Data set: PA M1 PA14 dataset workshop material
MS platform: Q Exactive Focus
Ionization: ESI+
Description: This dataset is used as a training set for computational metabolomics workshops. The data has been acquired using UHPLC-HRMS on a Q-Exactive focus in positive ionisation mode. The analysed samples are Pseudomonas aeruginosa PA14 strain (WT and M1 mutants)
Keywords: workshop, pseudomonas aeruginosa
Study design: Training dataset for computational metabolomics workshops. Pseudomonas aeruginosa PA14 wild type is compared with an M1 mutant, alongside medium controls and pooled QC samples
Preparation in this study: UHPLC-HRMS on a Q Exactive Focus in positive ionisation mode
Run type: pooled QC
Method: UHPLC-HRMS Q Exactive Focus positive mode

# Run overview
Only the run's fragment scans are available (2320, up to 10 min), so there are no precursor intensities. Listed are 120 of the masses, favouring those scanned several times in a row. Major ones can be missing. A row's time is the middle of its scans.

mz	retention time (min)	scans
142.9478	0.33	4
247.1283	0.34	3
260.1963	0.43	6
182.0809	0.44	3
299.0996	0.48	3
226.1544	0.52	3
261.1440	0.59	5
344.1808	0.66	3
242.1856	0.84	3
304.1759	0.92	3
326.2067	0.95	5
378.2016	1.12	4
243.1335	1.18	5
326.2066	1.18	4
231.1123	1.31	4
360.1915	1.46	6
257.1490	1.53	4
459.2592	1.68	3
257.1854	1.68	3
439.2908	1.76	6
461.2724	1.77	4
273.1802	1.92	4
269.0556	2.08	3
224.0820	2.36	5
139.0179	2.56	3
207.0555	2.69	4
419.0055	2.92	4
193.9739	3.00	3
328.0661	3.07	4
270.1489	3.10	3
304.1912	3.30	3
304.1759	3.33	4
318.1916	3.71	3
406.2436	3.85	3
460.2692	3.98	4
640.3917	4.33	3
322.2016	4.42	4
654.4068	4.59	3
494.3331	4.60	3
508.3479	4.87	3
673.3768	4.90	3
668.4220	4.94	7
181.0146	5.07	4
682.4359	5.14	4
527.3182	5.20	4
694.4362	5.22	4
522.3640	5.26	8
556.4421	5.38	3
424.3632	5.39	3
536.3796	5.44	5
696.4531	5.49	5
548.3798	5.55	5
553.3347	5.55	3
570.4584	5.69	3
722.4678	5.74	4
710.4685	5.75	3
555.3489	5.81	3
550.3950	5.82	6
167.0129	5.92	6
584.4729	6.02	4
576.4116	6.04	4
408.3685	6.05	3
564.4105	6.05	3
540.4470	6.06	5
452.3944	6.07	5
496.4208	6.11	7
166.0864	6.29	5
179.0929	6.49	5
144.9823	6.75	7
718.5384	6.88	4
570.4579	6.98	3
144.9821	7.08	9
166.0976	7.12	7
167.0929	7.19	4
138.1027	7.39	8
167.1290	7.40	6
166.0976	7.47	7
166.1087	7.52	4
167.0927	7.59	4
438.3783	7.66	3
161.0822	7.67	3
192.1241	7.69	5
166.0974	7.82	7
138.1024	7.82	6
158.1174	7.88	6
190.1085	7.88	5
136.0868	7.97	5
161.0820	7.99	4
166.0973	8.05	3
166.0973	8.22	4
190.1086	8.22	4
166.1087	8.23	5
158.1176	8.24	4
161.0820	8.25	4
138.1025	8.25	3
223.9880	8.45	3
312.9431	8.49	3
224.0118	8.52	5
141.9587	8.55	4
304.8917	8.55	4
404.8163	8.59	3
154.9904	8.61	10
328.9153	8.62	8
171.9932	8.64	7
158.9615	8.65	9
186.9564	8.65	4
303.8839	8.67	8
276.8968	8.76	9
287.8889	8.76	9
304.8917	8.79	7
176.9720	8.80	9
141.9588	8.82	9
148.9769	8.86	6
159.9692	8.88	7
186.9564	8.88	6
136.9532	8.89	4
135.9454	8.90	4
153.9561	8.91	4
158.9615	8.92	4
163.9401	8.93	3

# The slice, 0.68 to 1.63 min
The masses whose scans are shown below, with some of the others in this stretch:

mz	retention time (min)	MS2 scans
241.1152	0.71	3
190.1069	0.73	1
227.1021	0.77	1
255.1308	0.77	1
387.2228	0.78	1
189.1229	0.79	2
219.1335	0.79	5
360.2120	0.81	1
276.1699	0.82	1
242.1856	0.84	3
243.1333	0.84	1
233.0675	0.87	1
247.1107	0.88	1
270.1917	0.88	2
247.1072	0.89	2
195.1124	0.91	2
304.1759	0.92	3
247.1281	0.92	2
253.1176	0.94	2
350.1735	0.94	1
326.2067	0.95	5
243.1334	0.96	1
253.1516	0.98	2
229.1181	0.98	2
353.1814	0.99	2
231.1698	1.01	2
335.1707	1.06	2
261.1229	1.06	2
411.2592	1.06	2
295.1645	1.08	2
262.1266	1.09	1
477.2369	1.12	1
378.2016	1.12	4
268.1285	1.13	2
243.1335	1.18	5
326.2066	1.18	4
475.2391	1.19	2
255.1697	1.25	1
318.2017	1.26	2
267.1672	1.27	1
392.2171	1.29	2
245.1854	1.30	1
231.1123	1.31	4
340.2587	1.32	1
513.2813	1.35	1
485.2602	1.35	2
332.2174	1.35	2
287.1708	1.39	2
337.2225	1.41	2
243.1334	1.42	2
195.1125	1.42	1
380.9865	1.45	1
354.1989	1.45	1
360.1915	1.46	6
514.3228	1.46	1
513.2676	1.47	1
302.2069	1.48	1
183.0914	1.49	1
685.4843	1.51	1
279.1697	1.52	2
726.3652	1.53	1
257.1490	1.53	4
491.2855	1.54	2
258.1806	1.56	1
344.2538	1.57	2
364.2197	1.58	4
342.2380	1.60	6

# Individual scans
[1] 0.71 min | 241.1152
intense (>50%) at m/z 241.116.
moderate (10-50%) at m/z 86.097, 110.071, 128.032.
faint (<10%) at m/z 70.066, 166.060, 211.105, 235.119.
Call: Ion C9H18N2NaO4+, likely [M+Na]+ of C9H18N2O4; structure open.
Candidates for C9H18N2O4 [M+Na]+, with the chance of each:
  Leu-Ser, CC(C)CC(N)C(=O)NC(CO)C(=O)O: 0.17
  isoleucylserine, CCC(C)C(N)C(=O)NC(CO)C(=O)O: 0.05
  Serylleucine, CC(C)CC(NC(=O)C(N)CO)C(=O)O: 0.04
  something else: 0.74
Fragment ions:
  241.116 = precursor
  128.032 = C3H7NNaO3+ loss of C6H11NO
  86.097 = C5H12N+ loss of C4H6NNaO4
  70.066 = C4H8N+ loss of C5H10NNaO4

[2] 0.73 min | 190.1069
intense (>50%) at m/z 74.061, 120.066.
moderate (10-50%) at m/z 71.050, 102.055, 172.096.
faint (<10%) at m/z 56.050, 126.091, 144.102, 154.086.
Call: Composition C8H16NO4+; not identified further. Class: Carboxylic acids and derivatives.
Fragment ions:
  172.096 = C8H14NO3+ loss of H2O
  120.066 = C4H10NO3+ loss of C4H6O
  102.055 = C4H8NO2+ loss of C4H8O2
  74.061 = C3H8NO+ loss of C5H8O3
  71.050 = C4H7O+ loss of C4H9NO3
  56.050 = C3H6N+ loss of C5H10O4

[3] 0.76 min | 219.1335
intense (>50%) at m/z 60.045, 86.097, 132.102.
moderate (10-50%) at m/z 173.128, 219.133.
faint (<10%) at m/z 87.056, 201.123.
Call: Comes out with scan 1, and the two masses fit one molecule, C9H18N2O4, as [M+Na]+ there and [M+H]+ here. [M+H]+, C9H18N2O4, CC(C)CC(NC(=O)C(N)CO)C(=O)O, Serylleucine [level 2] Isomers are not excluded. Compound class: Carboxylic acids and derivatives.
Fragment ions:
  219.133 = precursor
  201.123 = C9H17N2O3+ loss of H2O
  173.128 = C8H17N2O2+ loss of CH2O2
  132.102 = C6H14NO2+ loss of C3H5NO2
  87.056 = C3H7N2O+ loss of C6H12O3
  86.097 = C5H12N+ loss of C4H7NO4
  60.045 = C2H6NO+ loss of C7H13NO3

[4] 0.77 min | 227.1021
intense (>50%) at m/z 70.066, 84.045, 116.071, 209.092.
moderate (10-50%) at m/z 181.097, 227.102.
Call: [M+H]+, C10H14N2O4, O=C1CCC(C(=O)N2CCCC2C(=O)O)N1, PyroGlu-Pro [level 2].
Fragment ions:
  227.102 = precursor
  209.092 = C10H13N2O3+ loss of H2O
  181.097 = C9H13N2O2+ loss of CH2O2
  116.071 = C5H10NO2+ loss of C5H5NO2
  84.045 = C4H6NO+ from *C1CCC(=O)N1
  70.066 = C4H8N+ pyrrolinium (proline/pyrrolidine immonium)

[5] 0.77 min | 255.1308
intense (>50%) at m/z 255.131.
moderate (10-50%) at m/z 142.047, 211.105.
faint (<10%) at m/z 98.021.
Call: Ion C10H20N2NaO4+, likely [M+Na]+ of C10H20N2O4; structure open. Class: Carboxylic acids and derivatives.
Candidates for C10H20N2O4 [M+Na]+, with the chance of each:
  Thr-Ile, CCC(C)C(NC(=O)C(N)C(C)O)C(=O)O: 0.15
  Threonylleucine, CC(C)CC(NC(=O)C(N)C(C)O)C(=O)O: 0.07
  something else: 0.78
Fragment ions:
  255.131 = precursor
  211.105 = C8H16N2NaO3+ loss of C2H4O
  142.047 = C4H9NNaO3+ loss of C6H11NO
  98.021 = C2H5NNaO2+ loss of C8H15NO2

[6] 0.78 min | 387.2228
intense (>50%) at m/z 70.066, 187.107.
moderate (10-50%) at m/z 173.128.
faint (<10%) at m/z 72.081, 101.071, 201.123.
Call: Ion C17H31N4O6+, likely [M+H]+ of C17H30N4O6; structure open.
Candidates for C17H30N4O6 [M+H]+, with the chance of each:
  CC(NC(=O)C1CCCN1C(=O)C(NC(=O)C(N)C(C)O)C(C)C)C(=O)O (in silico): 0.21
  something else: 0.79
Fragment ions:
  187.107 = C8H15N2O3+
  173.128 = C8H17N2O2+
  101.071 = C4H9N2O+
  70.066 = C4H8N+

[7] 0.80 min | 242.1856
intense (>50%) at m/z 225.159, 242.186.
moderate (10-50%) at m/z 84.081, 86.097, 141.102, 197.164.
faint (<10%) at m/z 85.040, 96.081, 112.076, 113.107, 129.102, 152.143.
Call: Ion C12H24N3O2+, likely [M+H]+ of C12H23N3O2; structure open.
Candidates for C12H23N3O2 [M+H]+, with the chance of each:
  3-(4-aminobutyl)-6-(2-methylpropyl)piperazine-2,5-dione, CC(C)CC1NC(=O)C(CCCCN)NC1=O: 0.40
  3-(4-aminobutyl)-6-[(2S)-butan-2-yl]piperazine-2,5-dione, CCC(C)C1NC(=O)C(CCCCN)NC1=O (in silico): 0.10
  something else: 0.50
Fragment ions:
  242.186 = precursor
  225.159 = C12H21N2O2+ loss of NH3
  197.164 = C11H21N2O+ loss of CH3NO
  152.143 = C10H18N+ loss of C2H6N2O2
  141.102 = C7H13N2O+ loss of C5H11NO
  129.102 = C6H13N2O+ loss of C6H11NO
  113.107 = C6H13N2+ loss of C6H11NO2
  112.076 = C6H10NO+ loss of C6H14N2O
  86.097 = C5H12N+ loss of C7H12N2O2
  85.040 = C3H5N2O+ loss of C9H19NO
  84.081 = C5H10N+ loss of C7H14N2O2

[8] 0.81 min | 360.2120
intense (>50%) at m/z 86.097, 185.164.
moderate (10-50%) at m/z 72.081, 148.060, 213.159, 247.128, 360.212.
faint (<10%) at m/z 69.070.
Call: Ion C16H30N3O6+, likely [M+H]+ of C16H29N3O6; structure open.
Candidates for C16H29N3O6 [M+H]+, with the chance of each:
  Ile-Val-Glu, CCC(C)C(N)C(=O)NC(C(=O)NC(CCC(=O)O)C(=O)O)C(C)C: 0.48
  Leu-Val-Glu, CC(C)CC(N)C(=O)NC(C(=O)NC(CCC(=O)O)C(=O)O)C(C)C: 0.06
  Val-Ile-Glu, CCC(C)C(NC(=O)C(N)C(C)C)C(=O)NC(CCC(=O)O)C(=O)O: 0.04
  something else: 0.42
Fragment ions:
  360.212 = precursor
  247.128 = C10H19N2O5+ loss of C6H11NO
  213.159 = C11H21N2O2+ loss of C5H9NO4
  185.164 = C10H21N2O+ loss of C6H9NO5
  148.060 = C5H10NO4+
  86.097 = C5H12N+
  72.081 = C4H10N+

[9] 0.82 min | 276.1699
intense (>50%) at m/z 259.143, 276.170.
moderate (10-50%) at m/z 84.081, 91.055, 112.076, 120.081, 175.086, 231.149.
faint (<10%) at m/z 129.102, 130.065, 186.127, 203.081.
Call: Ion C15H22N3O2+, likely [M+H]+ of C15H21N3O2; structure open. Class: Carboxylic acids and derivatives.
Candidates for C15H21N3O2 [M+H]+, with the chance of each:
  3-(4-aminobutyl)-6-benzylpiperazine-2,5-dione, NCCCCC1NC(=O)C(Cc2ccccc2)NC1=O: 0.17
  CC(C)(N)CC1NC(=O)C(Cc2ccccc2)NC1=O (in silico): 0.05
  something else: 0.78
Fragment ions:
  276.170 = precursor
  259.143 = C15H19N2O2+ loss of NH3
  231.149 = C14H19N2O+ loss of CH3NO
  203.081 = C11H11N2O2+ loss of C4H11N
  186.127 = C13H16N+ loss of C2H6N2O2
  175.086 = C10H11N2O+ loss of C5H11NO
  130.065 = C9H8N+ loss of C6H14N2O2
  129.102 = C6H13N2O+ loss of C9H9NO
  120.081 = C8H10N+ loss of C7H12N2O2
  112.076 = C6H10NO+ loss of C9H12N2O
  91.055 = C7H7+ loss of C8H15N3O2
  84.081 = C5H10N+ loss of C10H12N2O2

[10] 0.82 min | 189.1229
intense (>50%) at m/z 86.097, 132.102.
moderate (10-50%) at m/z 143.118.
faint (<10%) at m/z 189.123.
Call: Ion C8H17N2O3+, likely [M+H]+ of C8H16N2O3; structure open. Class: Carboxylic acids and derivatives.
Candidates for C8H16N2O3 [M+H]+, with the chance of each:
  Gly-Ile, CCC(C)C(NC(=O)CN)C(=O)O: 0.16
  Gly-Leu, CC(C)CC(NC(=O)CN)C(=O)O: 0.12
  something else: 0.72
Fragment ions:
  189.123 = precursor
  143.118 = C7H15N2O+ loss of CH2O2
  132.102 = C6H14NO2+ loss of C2H3NO
  86.097 = C5H12N+ loss of C3H5NO3

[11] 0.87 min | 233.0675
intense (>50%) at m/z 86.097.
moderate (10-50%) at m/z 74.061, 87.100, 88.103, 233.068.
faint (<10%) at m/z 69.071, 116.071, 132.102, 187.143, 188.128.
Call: Low-mass fragments fit 86.097 C5H12N+, 74.061 C3H8NO+. No formula scored well. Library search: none.

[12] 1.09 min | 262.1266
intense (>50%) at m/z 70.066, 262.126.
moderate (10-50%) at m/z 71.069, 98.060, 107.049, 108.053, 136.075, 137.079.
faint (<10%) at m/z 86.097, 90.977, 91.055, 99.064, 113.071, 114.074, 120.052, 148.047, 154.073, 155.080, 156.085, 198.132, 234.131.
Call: cyclo(tyrosyl-prolyl), O=C1NC(Cc2ccc(O)cc2)C(=O)N2CCCC12 or a close isomer (C14H16N2O3, [M+H]+). The selected precursor is its M+1 isotope peak.

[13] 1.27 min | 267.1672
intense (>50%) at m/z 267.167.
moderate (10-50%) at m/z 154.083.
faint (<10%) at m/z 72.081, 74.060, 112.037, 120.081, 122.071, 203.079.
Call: Likely Leucylleucine, CC(C)CC(N)C(=O)NC(CC(C)C)C(=O)O or a close isomer (C12H24N2O3, [M+Na]+). This ion alone may not settle the call.
Fragment ions:
  267.167 = precursor
  154.083 = C6H13NNaO2+ loss of C6H11NO
  120.081 = C8H10N+
  112.037 = C3H7NNaO2+ loss of C9H17NO
  74.060 = C3H8NO+ loss of C9H16NNaO2
  72.081 = C4H10N+ loss of C8H14NNaO3

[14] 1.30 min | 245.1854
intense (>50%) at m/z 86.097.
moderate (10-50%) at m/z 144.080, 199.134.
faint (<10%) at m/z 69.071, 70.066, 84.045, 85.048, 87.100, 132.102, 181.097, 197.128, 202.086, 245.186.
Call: Comes out with scan 13, and the two masses fit one molecule, C12H24N2O3, as [M+Na]+ there and [M+H]+ here. Likely Leucylleucine, CC(C)CC(N)C(=O)NC(CC(C)C)C(=O)O or a close isomer (C12H24N2O3, [M+H]+). Class: Carboxylic acids and derivatives.
Candidates for C12H24N2O3 [M+H]+, with the chance of each:
  Leucylleucine, CC(C)CC(N)C(=O)NC(CC(C)C)C(=O)O: 0.23
  H-Leu-Ile-OH, CCC(C)C(NC(=O)C(N)CC(C)C)C(=O)O: 0.11
  H-Ile-Leu-OH, CCC(C)C(N)C(=O)NC(CC(C)C)C(=O)O: 0.06
  Isoleucylisoleucine, CCC(C)C(N)C(=O)NC(C(=O)O)C(C)CC: 0.03
  something else: 0.57
Fragment ions:
  245.186 = precursor
  199.134 = C11H19O3+ loss of CH6N2
  197.128 = C10H17N2O2+
  132.102 = C6H14NO2+ loss of C6H11NO
  86.097 = C5H12N+ loss of C7H13NO3
  84.045 = C4H6NO+ loss of C8H19NO2
  69.071 = C5H9+ loss of C7H16N2O3

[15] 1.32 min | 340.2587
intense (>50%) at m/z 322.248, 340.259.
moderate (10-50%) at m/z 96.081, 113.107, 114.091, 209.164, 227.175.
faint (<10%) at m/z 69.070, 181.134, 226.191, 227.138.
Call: [M+H]+ of C18H33N3O3, probably O=C1CCCCCNC(=O)CCCCCNC(=O)CCCCCN1.
Candidates for C18H33N3O3 [M+H]+, with the chance of each:
  O=C1CCCCCNC(=O)CCCCCNC(=O)CCCCCN1: 0.75
  something else: 0.25
Fragment ions:
  340.259 = precursor
  322.248 = C18H32N3O2+ loss of H2O
  227.175 = C12H23N2O2+ loss of C6H11NO
  227.138 = C11H19N2O3+ loss of C7H15N
  226.191 = C12H24N3O+ loss of C6H10O2
  209.164 = C12H21N2O+ loss of C6H13NO2
  181.134 = C10H17N2O+ loss of C8H17NO2
  114.091 = C6H12NO+
  113.107 = C6H13N2+
  96.081 = C6H10N+
  69.070 = C5H9+

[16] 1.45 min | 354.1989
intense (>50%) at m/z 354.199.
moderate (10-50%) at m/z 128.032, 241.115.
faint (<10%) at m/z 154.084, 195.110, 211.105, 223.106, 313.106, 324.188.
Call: Ion C15H29N3NaO5+, likely [M+Na]+ of C15H29N3O5; structure open.
Candidates for C15H29N3O5 [M+Na]+, with the chance of each:
  Ile-Ser-Ile, CCC(C)C(N)C(=O)NC(CO)C(=O)NC(C(=O)O)C(C)CC: 0.12
  something else: 0.88
Fragment ions:
  354.199 = precursor
  241.115 = C9H18N2NaO4+ loss of C6H11NO
  223.106 = C9H16N2NaO3+ loss of C6H13NO2
  211.105 = C8H16N2NaO3+ loss of C7H13NO2
  195.110 = C8H16N2NaO2+ loss of C7H13NO3
  154.084 = C6H13NNaO2+
  128.032 = C3H7NNaO3+

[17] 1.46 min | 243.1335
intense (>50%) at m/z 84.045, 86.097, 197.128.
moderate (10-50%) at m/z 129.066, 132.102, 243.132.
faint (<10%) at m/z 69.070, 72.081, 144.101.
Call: Composition C11H19N2O4+; not identified further. Class: Carboxylic acids and derivatives. Possibly formed in the source.
Fragment ions:
  243.132 = precursor
  197.128 = C10H17N2O2+ loss of CH2O2
  144.101 = C7H14NO2+ loss of C4H5NO2
  132.102 = C6H14NO2+ loss of C5H5NO2
  129.066 = C5H9N2O2+ loss of C6H10O2
  86.097 = C5H12N+ loss of C6H7NO4
  84.045 = C4H6NO+ loss of C7H13NO3
  72.081 = C4H10N+ loss of C7H9NO4
  69.070 = C5H9+ loss of C6H10N2O4

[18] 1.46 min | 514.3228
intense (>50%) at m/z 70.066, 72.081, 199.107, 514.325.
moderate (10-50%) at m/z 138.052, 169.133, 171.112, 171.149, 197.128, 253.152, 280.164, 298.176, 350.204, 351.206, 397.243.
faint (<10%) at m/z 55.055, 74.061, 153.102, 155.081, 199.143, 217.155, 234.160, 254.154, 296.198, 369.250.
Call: Ion C24H44N5O7+, likely [M+H]+ of C24H43N5O7; structure open. Class: Polypeptides.
Candidates for C24H43N5O7 [M+H]+, with the chance of each:
  CC(C)C(NC(=O)C(NC(=O)C(NC(=O)C1CCCN1C(=O)C(N)C(C)O)C(C)C)C(C)C)C(=O)O (in silico): 0.22
  something else: 0.78
Fragment ions:
  514.325 = precursor
  369.250 = C18H33N4O4+ loss of C6H11NO3
  351.206 = C22H27N2O2+
  298.176 = C14H24N3O4+
  296.198 = C15H26N3O3+
  253.152 = C8H21N4O5+
  199.143 = C10H19N2O2+
  199.107 = C9H15N2O3+
  197.128 = C10H17N2O2+
  171.149 = C9H19N2O+
  171.112 = C8H15N2O2+
  169.133 = C9H17N2O+
  153.102 = C8H13N2O+
  72.081 = C4H10N+
  70.066 = C4H8N+

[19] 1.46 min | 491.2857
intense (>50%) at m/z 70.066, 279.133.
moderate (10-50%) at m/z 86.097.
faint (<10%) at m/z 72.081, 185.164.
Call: Ion C25H39N4O6+, likely [M+H]+ of C25H38N4O6; structure open.
Candidates for C25H38N4O6 [M+H]+, with the chance of each:
  CCC(C)C(N)C(=O)NC(C(=O)N1CCCC1C(=O)NC(Cc1ccc(O)cc1)C(=O)O)C(C)C (in silico): 0.08
  CCC(C)C(NC(=O)C(N)C(C)C)C(=O)N1CCCC1C(=O)NC(Cc1ccc(O)cc1)C(=O)O (in silico): 0.03
  something else: 0.89
Fragment ions:
  279.133 = C14H19N2O4+
  185.164 = C10H21N2O+
  86.097 = C5H12N+
  72.081 = C4H10N+
  70.066 = C4H8N+

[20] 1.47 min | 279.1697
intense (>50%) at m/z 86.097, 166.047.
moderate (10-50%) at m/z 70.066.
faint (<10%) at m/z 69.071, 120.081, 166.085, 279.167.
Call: Ion C15H23N2O3+, likely [M+H]+ of C15H22N2O3; structure open. Class: Carboxylic acids and derivatives.
Candidates for C15H22N2O3 [M+H]+, with the chance of each:
  H-Leu-Phe-OH, CC(C)CC(N)C(=O)NC(Cc1ccccc1)C(=O)O: 0.06
  H-Ile-Phe, CCC(C)C(N)C(=O)NC(Cc1ccccc1)C(=O)O: 0.04
  something else: 0.90
Fragment ions:
  279.167 = precursor
  120.081 = C8H10N+ loss of C7H13NO3
  86.097 = C5H12N+ loss of C10H11NO3
  70.066 = C4H8N+
  69.071 = C5H9+

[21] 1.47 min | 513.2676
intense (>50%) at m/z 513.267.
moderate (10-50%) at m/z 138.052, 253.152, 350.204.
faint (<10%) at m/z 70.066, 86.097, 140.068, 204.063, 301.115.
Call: Comes out with scan 19, and together they fit one molecule, C25H38N4O6, as [M+H]+ there and [M+Na]+ here. So this ion is probably C25H38N4NaO6+.
Candidates for C25H38N4O6 [M+Na]+, with the chance of each:
  CCC(C)C(NC(=O)C(N)C(C)C)C(=O)N1CCCC1C(=O)NC(Cc1ccc(O)cc1)C(=O)O (in silico): 0.13
  CC(C)CC(NC(=O)C(N)C(C)C)C(=O)N1CCCC1C(=O)NC(Cc1ccc(O)cc1)C(=O)O (in silico): 0.08
  something else: 0.79
Fragment ions:
  513.267 = precursor
  350.204 = C16H29N3NaO4+ loss of C9H9NO2
  204.063 = C9H11NNaO3+
  138.052 = C5H9NNaO2+
  86.097 = C5H12N+
  70.066 = C4H8N+

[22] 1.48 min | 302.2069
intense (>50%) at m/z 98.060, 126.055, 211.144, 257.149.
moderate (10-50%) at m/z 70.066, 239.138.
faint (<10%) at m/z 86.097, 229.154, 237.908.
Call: Composition C14H28N3O4+; not identified further.
Fragment ions:
  257.149 = C12H21N2O4+ loss of C2H7N
  239.138 = C12H19N2O3+
  211.144 = C11H19N2O2+ loss of C3H9NO2
  126.055 = C6H8NO2+ loss of C8H20N2O2
  98.060 = C5H8NO+
  86.097 = C5H12N+
  70.066 = C4H8N+

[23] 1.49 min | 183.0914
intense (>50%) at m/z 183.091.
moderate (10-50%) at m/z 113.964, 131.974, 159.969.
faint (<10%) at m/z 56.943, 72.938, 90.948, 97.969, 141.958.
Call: Reads as inorganic or metal-containing ion.

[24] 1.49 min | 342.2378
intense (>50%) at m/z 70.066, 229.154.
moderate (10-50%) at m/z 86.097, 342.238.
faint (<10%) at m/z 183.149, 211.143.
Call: Neutral formula C17H31N3O4 ([M+H]+); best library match diprotin A, SMILES CCC(C)C(N)C(=O)N1CCCC1C(=O)NC(C(=O)O)C(C)CC. Isomers are not excluded.
Fragment ions:
  342.238 = precursor
  229.154 = C11H21N2O3+ loss of C6H11NO
  211.143 = C11H19N2O2+ loss of C6H13NO2
  183.149 = C10H19N2O+ loss of C7H13NO3
  86.097 = C5H12N+
  70.066 = C4H8N+

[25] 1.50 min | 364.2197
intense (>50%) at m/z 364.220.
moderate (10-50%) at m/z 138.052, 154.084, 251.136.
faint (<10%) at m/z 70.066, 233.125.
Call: Appears at about the same time as scan 24, and together they fit one molecule, C17H31N3O4, as [M+H]+ there and [M+Na]+ here. So this ion is probably C17H31N3NaO4+.
Candidates for C17H31N3O4 [M+Na]+, with the chance of each:
  diprotin A, CCC(C)C(N)C(=O)N1CCCC1C(=O)NC(C(=O)O)C(C)CC: 0.13
  something else: 0.87
Fragment ions:
  364.220 = precursor
  251.136 = C11H20N2NaO3+ loss of C6H11NO
  233.125 = C11H18N2NaO2+ loss of C6H13NO2
  154.084 = C6H13NNaO2+
  138.052 = C5H9NNaO2+
  70.066 = C4H8N+

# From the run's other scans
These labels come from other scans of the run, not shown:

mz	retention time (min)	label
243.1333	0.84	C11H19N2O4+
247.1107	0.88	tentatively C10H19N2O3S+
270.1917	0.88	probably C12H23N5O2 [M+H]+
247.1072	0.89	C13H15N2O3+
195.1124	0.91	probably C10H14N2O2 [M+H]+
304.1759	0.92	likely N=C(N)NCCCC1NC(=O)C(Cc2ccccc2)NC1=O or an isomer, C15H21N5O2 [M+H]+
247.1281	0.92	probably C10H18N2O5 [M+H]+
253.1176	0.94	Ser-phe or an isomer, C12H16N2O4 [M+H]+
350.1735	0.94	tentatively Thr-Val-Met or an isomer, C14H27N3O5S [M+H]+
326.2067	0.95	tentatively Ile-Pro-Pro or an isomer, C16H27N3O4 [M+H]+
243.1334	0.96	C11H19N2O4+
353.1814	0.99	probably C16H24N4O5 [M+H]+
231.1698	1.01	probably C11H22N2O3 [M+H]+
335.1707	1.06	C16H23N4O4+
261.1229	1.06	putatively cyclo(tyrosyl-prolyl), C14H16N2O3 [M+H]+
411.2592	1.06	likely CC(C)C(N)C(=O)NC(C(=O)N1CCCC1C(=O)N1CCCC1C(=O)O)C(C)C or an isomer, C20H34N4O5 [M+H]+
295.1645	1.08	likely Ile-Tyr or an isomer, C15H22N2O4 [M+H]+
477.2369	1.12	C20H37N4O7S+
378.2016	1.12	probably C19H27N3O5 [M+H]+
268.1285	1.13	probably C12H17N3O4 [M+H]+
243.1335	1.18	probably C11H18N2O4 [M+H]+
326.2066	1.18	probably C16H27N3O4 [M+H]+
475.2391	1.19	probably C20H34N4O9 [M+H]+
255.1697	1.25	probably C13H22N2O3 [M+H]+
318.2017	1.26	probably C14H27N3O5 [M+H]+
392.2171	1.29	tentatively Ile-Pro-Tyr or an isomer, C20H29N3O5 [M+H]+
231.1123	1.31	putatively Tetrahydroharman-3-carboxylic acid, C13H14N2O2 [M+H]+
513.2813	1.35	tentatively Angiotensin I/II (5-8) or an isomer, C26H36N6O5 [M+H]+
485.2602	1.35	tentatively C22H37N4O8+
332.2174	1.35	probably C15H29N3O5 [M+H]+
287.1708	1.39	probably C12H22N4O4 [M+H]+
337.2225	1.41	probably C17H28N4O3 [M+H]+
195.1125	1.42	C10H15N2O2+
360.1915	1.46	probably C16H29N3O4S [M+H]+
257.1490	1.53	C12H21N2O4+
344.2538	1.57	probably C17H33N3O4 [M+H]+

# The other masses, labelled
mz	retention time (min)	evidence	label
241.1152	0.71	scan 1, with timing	probably [M+Na]+ of the molecule that gives 219.1335 (putatively Serylleucine or an isomer)
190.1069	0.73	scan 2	C8H16NO4+
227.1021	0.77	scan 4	putatively PyroGlu-Pro, C10H14N2O4 [M+H]+
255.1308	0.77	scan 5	probably C10H20N2O4 [M+Na]+
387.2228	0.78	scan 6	probably C17H30N4O6 [M+H]+
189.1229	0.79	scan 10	probably C8H16N2O3 [M+H]+
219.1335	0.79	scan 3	putatively Serylleucine or an isomer, C9H18N2O4 [M+H]+
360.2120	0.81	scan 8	probably C16H29N3O6 [M+H]+
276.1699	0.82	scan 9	probably C15H21N3O2 [M+H]+
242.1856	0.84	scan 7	probably C12H23N3O2 [M+H]+
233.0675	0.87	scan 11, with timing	probably [M+K]+ of the molecule that gives 195.1124 (C10H14N2O2)
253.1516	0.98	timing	probably [M+Na]+ of the molecule that gives 231.1698 (C11H22N2O3)
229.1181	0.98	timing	probably [M+H-H2O]+ of the molecule that gives 247.1281 (C10H18N2O5)
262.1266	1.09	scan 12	perhaps an isotope peak of C14H17N2O3+
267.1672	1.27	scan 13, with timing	probably [M+Na]+ of the molecule that gives 245.1854 (likely Leucylleucine or an isomer)
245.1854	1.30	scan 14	likely Leucylleucine or an isomer, C12H24N2O3 [M+H]+
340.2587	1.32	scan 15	likely O=C1CCCCCNC(=O)CCCCCNC(=O)CCCCCN1, C18H33N3O3 [M+H]+, usually a lab contaminant
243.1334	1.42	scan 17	C11H19N2O4+
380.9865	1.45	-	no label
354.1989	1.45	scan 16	probably C15H29N3O5 [M+Na]+
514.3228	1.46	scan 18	probably C24H43N5O7 [M+H]+
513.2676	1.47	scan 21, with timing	probably [M+Na]+ of the molecule that gives 491.2855 (C25H38N4O6)
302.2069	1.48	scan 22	C14H28N3O4+
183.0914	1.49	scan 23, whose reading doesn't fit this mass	no label
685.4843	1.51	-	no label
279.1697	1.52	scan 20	probably C15H22N2O3 [M+H]+
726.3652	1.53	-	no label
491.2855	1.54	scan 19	probably C25H38N4O6 [M+H]+
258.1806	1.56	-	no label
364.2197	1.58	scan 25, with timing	probably [M+Na]+ of the molecule that gives 342.2380 (putatively diprotin A or an isomer)
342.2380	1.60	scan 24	putatively diprotin A or an isomer, C17H31N3O4 [M+H]+

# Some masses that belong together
- At 0.79 min, 2 masses probably come from one molecule, putatively Serylleucine or an isomer (C9H18N2O4): 219.1335 [M+H]+ and 241.1152 [M+Na]+.
- At 0.91 min, 2 masses probably come from one molecule, C10H14N2O2: 195.1124 [M+H]+ and 233.0675 [M+K]+.
- At 0.92 min, 2 masses probably come from one molecule, C10H18N2O5: 247.1281 [M+H]+ and 229.1181 [M+H-H2O]+.
- At 1.01 min, 2 masses probably come from one molecule, C11H22N2O3: 231.1698 [M+H]+ and 253.1516 [M+Na]+.
- At 1.30 min, 2 masses probably come from one molecule, likely Leucylleucine or an isomer (C12H24N2O3): 245.1854 [M+H]+ and 267.1672 [M+Na]+.
- At 1.54 min, 2 masses probably come from one molecule, C25H38N4O6: 491.2855 [M+H]+ and 513.2676 [M+Na]+.
- At 1.60 min, 2 masses probably come from one molecule, putatively diprotin A or an isomer (C17H31N3O4): 342.2380 [M+H]+ and 364.2197 [M+Na]+.